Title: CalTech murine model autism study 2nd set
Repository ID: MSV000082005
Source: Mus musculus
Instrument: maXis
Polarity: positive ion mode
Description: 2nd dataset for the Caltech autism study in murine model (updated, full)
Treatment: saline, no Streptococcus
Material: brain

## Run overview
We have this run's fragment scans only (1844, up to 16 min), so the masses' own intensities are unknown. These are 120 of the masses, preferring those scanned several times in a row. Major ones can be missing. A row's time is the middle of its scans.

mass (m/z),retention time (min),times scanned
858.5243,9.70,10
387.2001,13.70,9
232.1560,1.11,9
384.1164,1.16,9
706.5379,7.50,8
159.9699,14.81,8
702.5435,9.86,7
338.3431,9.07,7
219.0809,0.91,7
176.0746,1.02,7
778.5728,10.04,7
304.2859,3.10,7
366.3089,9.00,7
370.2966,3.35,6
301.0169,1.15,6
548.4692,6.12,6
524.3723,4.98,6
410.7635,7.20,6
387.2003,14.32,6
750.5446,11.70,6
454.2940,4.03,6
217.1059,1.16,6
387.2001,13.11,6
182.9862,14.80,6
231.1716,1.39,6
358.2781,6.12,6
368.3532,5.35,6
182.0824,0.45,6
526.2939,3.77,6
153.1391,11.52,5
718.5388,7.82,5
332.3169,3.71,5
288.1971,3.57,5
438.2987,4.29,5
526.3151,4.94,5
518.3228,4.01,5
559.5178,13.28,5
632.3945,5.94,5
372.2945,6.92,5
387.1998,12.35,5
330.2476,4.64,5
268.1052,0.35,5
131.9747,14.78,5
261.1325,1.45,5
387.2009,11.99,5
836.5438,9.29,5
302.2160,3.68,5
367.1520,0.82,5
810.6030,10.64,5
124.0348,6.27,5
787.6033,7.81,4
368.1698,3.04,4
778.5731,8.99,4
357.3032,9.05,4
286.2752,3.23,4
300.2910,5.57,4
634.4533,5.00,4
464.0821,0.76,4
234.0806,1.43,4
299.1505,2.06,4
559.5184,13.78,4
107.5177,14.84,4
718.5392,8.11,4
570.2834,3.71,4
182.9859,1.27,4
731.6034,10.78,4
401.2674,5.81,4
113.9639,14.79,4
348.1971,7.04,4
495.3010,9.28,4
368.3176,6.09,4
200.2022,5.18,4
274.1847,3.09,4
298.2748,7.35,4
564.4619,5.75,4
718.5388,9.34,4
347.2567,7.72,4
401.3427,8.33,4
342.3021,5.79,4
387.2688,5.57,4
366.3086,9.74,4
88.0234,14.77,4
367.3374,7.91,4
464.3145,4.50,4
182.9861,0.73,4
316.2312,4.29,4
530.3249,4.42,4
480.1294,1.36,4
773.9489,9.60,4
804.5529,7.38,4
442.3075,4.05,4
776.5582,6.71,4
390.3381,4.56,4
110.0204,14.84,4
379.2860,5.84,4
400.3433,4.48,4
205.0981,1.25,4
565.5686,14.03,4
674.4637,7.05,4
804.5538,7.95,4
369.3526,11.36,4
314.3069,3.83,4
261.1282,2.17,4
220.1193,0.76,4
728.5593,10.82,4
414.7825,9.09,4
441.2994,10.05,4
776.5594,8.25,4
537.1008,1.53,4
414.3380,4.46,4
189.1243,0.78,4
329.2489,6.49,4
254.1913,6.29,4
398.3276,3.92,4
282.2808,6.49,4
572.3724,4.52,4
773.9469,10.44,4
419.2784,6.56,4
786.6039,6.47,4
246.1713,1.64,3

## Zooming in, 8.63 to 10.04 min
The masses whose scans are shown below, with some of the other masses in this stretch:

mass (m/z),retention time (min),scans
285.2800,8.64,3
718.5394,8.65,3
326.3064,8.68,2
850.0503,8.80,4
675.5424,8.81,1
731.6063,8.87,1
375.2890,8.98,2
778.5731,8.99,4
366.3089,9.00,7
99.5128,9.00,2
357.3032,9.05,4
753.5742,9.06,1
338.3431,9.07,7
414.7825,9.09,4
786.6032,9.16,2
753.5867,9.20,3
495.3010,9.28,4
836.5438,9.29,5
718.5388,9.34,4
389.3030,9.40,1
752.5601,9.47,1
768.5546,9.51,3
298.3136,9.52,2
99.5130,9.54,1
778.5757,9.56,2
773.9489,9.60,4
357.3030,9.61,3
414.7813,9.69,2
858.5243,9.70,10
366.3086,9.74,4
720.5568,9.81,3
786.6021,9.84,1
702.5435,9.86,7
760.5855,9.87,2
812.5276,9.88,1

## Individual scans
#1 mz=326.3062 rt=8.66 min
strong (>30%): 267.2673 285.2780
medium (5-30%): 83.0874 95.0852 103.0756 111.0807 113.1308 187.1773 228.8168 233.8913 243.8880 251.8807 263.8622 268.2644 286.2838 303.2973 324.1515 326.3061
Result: Ion formula C20H40NO2+; adduct and structure open.
Peak formulas, by exact mass: 95.0852: C7H11+; 103.0756: C5H11O2+; 111.0807: C7H11O+; 267.2673: C18H35O+ loss of C2H5NO; 268.2644: C17H34NO+ loss of C3H6O; 285.2780: C18H37O2+ loss of C2H3N; 326.3061: C20H40NO2+ (precursor)

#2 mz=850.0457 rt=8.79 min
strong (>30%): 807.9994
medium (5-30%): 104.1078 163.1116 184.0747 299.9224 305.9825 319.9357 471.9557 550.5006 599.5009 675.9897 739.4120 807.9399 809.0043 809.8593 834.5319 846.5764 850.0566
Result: Neutral losses: C3H6 to 807.9994. Small ions: 104.1078 C5H14NO+. Formula: undetermined. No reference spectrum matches.

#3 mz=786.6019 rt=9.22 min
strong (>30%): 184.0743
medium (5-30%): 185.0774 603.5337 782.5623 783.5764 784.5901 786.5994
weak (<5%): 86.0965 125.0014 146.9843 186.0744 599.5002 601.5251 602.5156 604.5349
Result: Ion formula C44H85NO8P+; adduct and structure open.
Peak formulas, by exact mass: 184.0743: C5H15NO4P+; 603.5337: C39H71O4+; 786.5994: C44H85NO8P+ (precursor)

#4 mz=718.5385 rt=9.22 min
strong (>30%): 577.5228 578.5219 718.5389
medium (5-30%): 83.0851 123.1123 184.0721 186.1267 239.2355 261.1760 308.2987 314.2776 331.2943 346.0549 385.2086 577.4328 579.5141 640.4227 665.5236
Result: Ion formula C39H77NO8P+; adduct and structure open. Likely class: Glycerophospholipids.
Peak formulas, by exact mass: 83.0851: C6H11+; 577.5228: C37H69O4+; 579.5141: C33H72O5P+; 718.5389: C39H77NO8P+ (precursor)

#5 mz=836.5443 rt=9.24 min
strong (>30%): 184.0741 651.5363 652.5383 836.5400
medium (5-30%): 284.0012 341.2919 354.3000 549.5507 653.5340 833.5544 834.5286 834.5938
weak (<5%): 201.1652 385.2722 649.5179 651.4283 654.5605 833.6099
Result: [M+H]+ of PS 40:6, C46H78NO10P (rule-based lipid annotation).
Peak formulas, by exact mass: 354.3000: C21H40NO3+; 653.5340: C39H73O7+; 836.5400: C46H79NO10P+ (precursor)

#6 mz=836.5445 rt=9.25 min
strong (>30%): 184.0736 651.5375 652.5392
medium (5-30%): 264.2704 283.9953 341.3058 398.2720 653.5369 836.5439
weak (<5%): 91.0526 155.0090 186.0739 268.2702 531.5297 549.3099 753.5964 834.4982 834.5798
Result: [M+H]+ of PS 40:6, C46H78NO10P (rule-based lipid annotation).
Peak formulas, by exact mass: 264.2704: C18H34N+; 283.9953: C10H7NO7P+; 341.3058: C21H41O3+; 398.2720: C25H36NO3+; 653.5369: C39H73O7+; 836.5439: C46H79NO10P+ (precursor)

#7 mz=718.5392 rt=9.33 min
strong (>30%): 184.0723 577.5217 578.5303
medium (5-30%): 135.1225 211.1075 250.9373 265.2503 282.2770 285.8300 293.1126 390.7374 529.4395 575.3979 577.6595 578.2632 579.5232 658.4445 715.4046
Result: Ion formula C39H77NO8P+; adduct and structure open.
Peak formulas, by exact mass: 529.4395: C31H62O4P+; 577.5217: C37H69O4+; 578.5303: C33H73NO4P+

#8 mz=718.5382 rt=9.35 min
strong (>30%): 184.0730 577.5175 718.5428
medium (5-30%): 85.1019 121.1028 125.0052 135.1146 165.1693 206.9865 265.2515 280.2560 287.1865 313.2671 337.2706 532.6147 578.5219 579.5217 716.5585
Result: Ion formula C39H77NO8P+; adduct and structure open.
Peak formulas, by exact mass: 85.1019: C6H13+; 184.0730: C5H15NO4P+; 265.2515: C18H33O+; 287.1865: C15H27O5+; 577.5175: C37H69O4+; 718.5428: C39H77NO8P+ (precursor)

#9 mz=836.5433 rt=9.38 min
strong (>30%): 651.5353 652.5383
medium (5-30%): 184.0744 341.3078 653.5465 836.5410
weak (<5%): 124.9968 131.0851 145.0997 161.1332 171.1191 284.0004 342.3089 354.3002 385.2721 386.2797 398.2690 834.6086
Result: phosphatidylserine; PS 40:6; C46H78NO10P; [M+H]+.

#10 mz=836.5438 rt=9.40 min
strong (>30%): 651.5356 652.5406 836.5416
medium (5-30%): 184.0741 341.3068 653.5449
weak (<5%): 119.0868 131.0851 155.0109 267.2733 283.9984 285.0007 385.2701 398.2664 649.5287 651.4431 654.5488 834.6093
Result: phosphatidylserine; PS 40:6; C46H78NO10P; [M+H]+.
Peak formulas, by exact mass: 131.0851: C10H11+; 341.3068: C21H41O3+; 398.2664: C18H41NO6P+; 836.5416: C46H79NO10P+ (precursor)

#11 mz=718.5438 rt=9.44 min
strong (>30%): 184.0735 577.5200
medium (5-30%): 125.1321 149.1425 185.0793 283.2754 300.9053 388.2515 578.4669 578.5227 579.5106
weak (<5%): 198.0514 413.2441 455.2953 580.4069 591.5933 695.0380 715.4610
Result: Ion formula C39H77NO8P+; adduct and structure open. Likely class: Glycerophospholipids.
Peak formulas, by exact mass: 125.1321: C9H17+; 184.0735: C5H15NO4P+; 577.5200: C37H69O4+; 579.5106: C33H72O5P+

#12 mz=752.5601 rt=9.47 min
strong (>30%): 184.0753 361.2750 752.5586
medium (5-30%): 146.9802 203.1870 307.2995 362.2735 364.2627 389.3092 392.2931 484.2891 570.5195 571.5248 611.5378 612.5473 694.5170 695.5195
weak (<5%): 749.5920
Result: Ion formula C43H79NO7P+; adduct and structure open.
Peak formulas, by exact mass: 184.0753: C12H10NO+; 307.2995: C21H39O+; 361.2750: C23H37O3+; 389.3092: C28H39N+•; 392.2931: C20H43NO4P+; 611.5378: C41H71O3+; 612.5473: C37H75NO3P+; 694.5170: C40H73NO6P+ loss of C3H6O; 752.5586: C43H79NO7P+ (precursor)

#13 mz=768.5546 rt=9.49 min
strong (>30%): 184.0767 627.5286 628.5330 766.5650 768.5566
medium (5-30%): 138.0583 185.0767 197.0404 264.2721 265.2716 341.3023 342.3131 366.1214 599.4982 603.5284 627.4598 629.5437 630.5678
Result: Ion formula C43H79NO8P+; adduct and structure open.
Peak formulas, by exact mass: 184.0767: C12H10NO+; 627.4598: C35H66NO6P+•; 768.5566: C43H79NO8P+ (precursor)

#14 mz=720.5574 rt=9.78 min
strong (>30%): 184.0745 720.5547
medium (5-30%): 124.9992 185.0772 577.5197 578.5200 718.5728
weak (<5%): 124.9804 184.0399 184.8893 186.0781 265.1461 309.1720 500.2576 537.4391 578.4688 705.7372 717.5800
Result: Level 3: PC 31:0 | C39H78NO8P | [M+H]+.
Peak formulas, by exact mass: 124.9992: C2H6O4P+; 184.0745: C5H15NO4P+; 577.5197: C37H69O4+; 720.5547: C39H79NO8P+ (precursor)

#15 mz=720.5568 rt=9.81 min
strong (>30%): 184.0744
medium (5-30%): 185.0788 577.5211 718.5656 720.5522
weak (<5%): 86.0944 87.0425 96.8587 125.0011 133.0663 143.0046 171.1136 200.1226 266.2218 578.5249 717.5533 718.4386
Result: Level 3: PC 31:0 | C39H78NO8P | [M+H]+. Only the total of carbons and double bonds is known.
Peak formulas, by exact mass: 184.0744: C5H15NO4P+; 577.5211: C37H69O4+; 720.5522: C39H79NO8P+ (precursor)

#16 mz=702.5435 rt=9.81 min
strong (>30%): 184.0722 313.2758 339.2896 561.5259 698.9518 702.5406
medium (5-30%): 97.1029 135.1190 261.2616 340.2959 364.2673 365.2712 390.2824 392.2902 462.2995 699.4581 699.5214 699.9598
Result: Ion formula C39H77NO7P+; adduct and structure open.
Peak formulas, by exact mass: 313.2758: C19H37O3+; 339.2896: C21H39O3+; 365.2712: C22H37O4+; 462.2995: C23H45NO6P+; 561.5259: C37H69O3+; 702.5406: C39H77NO7P+ (precursor)

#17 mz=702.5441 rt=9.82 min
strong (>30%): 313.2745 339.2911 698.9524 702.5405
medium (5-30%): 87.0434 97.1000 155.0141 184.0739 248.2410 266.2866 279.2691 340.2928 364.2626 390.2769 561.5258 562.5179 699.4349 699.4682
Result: Ion formula C39H77NO7P+; adduct and structure open.
Peak formulas, by exact mass: 87.0434: C4H7O2+; 184.0739: C5H15NO4P+; 279.2691: C19H35O+; 313.2745: C19H37O3+; 339.2911: C21H39O3+; 390.2769: C20H41NO4P+; 561.5258: C37H69O3+; 562.5179: C36H68NO3+; 702.5405: C39H77NO7P+ (precursor)

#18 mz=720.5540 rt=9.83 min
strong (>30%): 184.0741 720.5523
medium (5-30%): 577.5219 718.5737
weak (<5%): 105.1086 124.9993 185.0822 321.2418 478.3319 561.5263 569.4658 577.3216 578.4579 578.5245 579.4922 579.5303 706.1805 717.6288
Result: Lipid: PC 31:0 (C39H78NO8P, [M+H]+). Sum composition; the individual chains are not resolved.
Peak formulas, by exact mass: 184.0741: C5H15NO4P+; 185.0822: C9H13O4+; 577.5219: C37H69O4+; 720.5523: C39H79NO8P+ (precursor)

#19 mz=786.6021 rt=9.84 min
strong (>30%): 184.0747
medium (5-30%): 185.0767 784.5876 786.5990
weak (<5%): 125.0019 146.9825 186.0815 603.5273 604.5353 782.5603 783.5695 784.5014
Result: [M+H]+ of PC 36:2, C44H84NO8P (rule-based lipid annotation). Sum composition; the individual chains are not resolved.
Peak formulas, by exact mass: 184.0747: C5H15NO4P+; 786.5990: C44H85NO8P+ (precursor)

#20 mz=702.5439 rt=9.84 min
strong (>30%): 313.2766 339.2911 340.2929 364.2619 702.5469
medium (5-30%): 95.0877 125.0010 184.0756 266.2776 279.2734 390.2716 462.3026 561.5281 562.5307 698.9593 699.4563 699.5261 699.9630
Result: Ion formula C39H77NO7P+; adduct and structure open.
Peak formulas, by exact mass: 125.0010: C2H6O4P+; 184.0756: C12H10NO+; 313.2766: C22H35N+•; 339.2911: C21H39O3+; 364.2619: C18H39NO4P+; 561.5281: C37H69O3+; 562.5307: C33H73NO3P+; 702.5469: C39H77NO7P+ (precursor)

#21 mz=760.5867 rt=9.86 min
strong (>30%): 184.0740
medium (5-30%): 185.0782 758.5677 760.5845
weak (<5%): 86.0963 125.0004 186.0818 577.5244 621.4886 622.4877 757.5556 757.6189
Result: PC 34:1, C42H82NO8P, [M+H]+; phosphatidylcholine by its class-specific fragments. Sum composition; the individual chains are not resolved.
Peak formulas, by exact mass: 184.0740: C5H15NO4P+; 760.5845: C42H83NO8P+ (precursor)

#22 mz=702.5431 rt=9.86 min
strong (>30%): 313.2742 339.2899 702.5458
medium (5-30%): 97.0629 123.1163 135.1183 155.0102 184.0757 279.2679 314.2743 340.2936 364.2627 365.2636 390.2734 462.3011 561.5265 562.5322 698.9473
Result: Ion formula C39H77NO7P+; adduct and structure open.
Peak formulas, by exact mass: 123.1163: C9H15+; 155.0102: C3H8O5P+; 184.0757: C12H10NO+; 279.2679: C19H35O+; 313.2742: C19H37O3+; 339.2899: C21H39O3+; 462.3011: C23H45NO6P+; 561.5265: C37H69O3+; 562.5322: C33H73NO3P+; 702.5458: C39H77NO7P+ (precursor)

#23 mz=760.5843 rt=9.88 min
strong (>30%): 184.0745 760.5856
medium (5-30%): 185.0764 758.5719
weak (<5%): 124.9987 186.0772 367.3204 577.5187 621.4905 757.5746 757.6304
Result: PC 34:1, C42H82NO8P, [M+H]+; phosphatidylcholine by its class-specific fragments.
Peak formulas, by exact mass: 184.0745: C5H15NO4P+; 760.5856: C42H83NO8P+ (precursor)

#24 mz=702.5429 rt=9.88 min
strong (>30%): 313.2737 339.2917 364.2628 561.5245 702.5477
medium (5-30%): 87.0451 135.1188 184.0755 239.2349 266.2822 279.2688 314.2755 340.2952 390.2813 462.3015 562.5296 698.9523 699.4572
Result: Ion formula C39H77NO7P+; adduct and structure open.
Peak formulas, by exact mass: 87.0451: C4H7O2+; 184.0755: C12H10NO+; 279.2688: C19H35O+; 313.2737: C19H37O3+; 339.2917: C21H39O3+; 462.3015: C23H45NO6P+; 561.5245: C37H69O3+; 702.5477: C39H77NO7P+ (precursor)

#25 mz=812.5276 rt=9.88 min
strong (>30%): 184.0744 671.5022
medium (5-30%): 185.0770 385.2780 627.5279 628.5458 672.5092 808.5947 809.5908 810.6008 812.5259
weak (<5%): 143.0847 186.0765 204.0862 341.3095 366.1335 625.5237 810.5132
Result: Ion formula C47H75NO8P+; adduct and structure open.
Peak formulas, by exact mass: 184.0744: C5H15NO4P+; 204.0862: C8H14NO5+; 628.5458: C44H70NO+; 812.5259: C47H75NO8P+ (precursor)

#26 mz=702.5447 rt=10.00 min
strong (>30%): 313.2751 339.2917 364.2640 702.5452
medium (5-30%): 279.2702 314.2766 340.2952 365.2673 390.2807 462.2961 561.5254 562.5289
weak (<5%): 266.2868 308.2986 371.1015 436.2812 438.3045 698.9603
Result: C39H77NO7P+; most likely C39H76NO7P as [M+H]+. No structure assigned. Likely class: Glycerophospholipids.
Peak formulas, by exact mass: 279.2702: C19H35O+; 313.2751: C19H37O3+; 339.2917: C21H39O3+; 436.2812: C21H43NO6P+; 462.2961: C23H45NO6P+; 561.5254: C37H69O3+; 702.5452: C39H77NO7P+ (precursor)

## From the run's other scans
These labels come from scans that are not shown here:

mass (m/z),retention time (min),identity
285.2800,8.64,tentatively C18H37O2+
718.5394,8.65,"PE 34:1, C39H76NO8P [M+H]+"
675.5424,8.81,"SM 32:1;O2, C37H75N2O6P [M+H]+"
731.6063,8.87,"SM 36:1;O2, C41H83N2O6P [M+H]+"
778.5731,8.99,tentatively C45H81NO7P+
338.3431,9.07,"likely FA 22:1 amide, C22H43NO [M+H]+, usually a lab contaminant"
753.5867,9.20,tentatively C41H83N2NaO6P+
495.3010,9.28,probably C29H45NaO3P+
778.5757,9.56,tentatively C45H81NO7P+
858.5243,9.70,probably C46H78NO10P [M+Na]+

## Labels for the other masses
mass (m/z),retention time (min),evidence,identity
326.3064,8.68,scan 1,C20H40NO2+
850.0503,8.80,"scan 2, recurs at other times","unknown (perhaps background, or a peak's tail)"
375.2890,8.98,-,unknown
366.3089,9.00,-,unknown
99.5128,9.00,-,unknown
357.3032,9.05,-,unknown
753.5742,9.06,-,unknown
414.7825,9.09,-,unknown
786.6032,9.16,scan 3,C44H85NO8P+
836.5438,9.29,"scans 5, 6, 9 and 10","PS 40:6, C46H78NO10P [M+H]+"
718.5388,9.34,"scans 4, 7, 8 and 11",C39H77NO8P+
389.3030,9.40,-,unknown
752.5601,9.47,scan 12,C43H79NO7P+
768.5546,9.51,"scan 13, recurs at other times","C43H79NO8P+ (perhaps background, or a peak's tail)"
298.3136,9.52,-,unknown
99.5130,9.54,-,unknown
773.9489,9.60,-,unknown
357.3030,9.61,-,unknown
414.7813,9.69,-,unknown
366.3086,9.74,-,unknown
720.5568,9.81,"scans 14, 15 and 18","PC 31:0, C39H78NO8P [M+H]+"
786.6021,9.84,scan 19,"PC 36:2, C44H84NO8P [M+H]+"
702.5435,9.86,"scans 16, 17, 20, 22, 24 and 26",probably C39H76NO7P [M+H]+
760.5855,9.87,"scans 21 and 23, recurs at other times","PC 34:1, C42H82NO8P [M+H]+ (perhaps background, or a peak's tail)"
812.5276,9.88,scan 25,C47H75NO8P+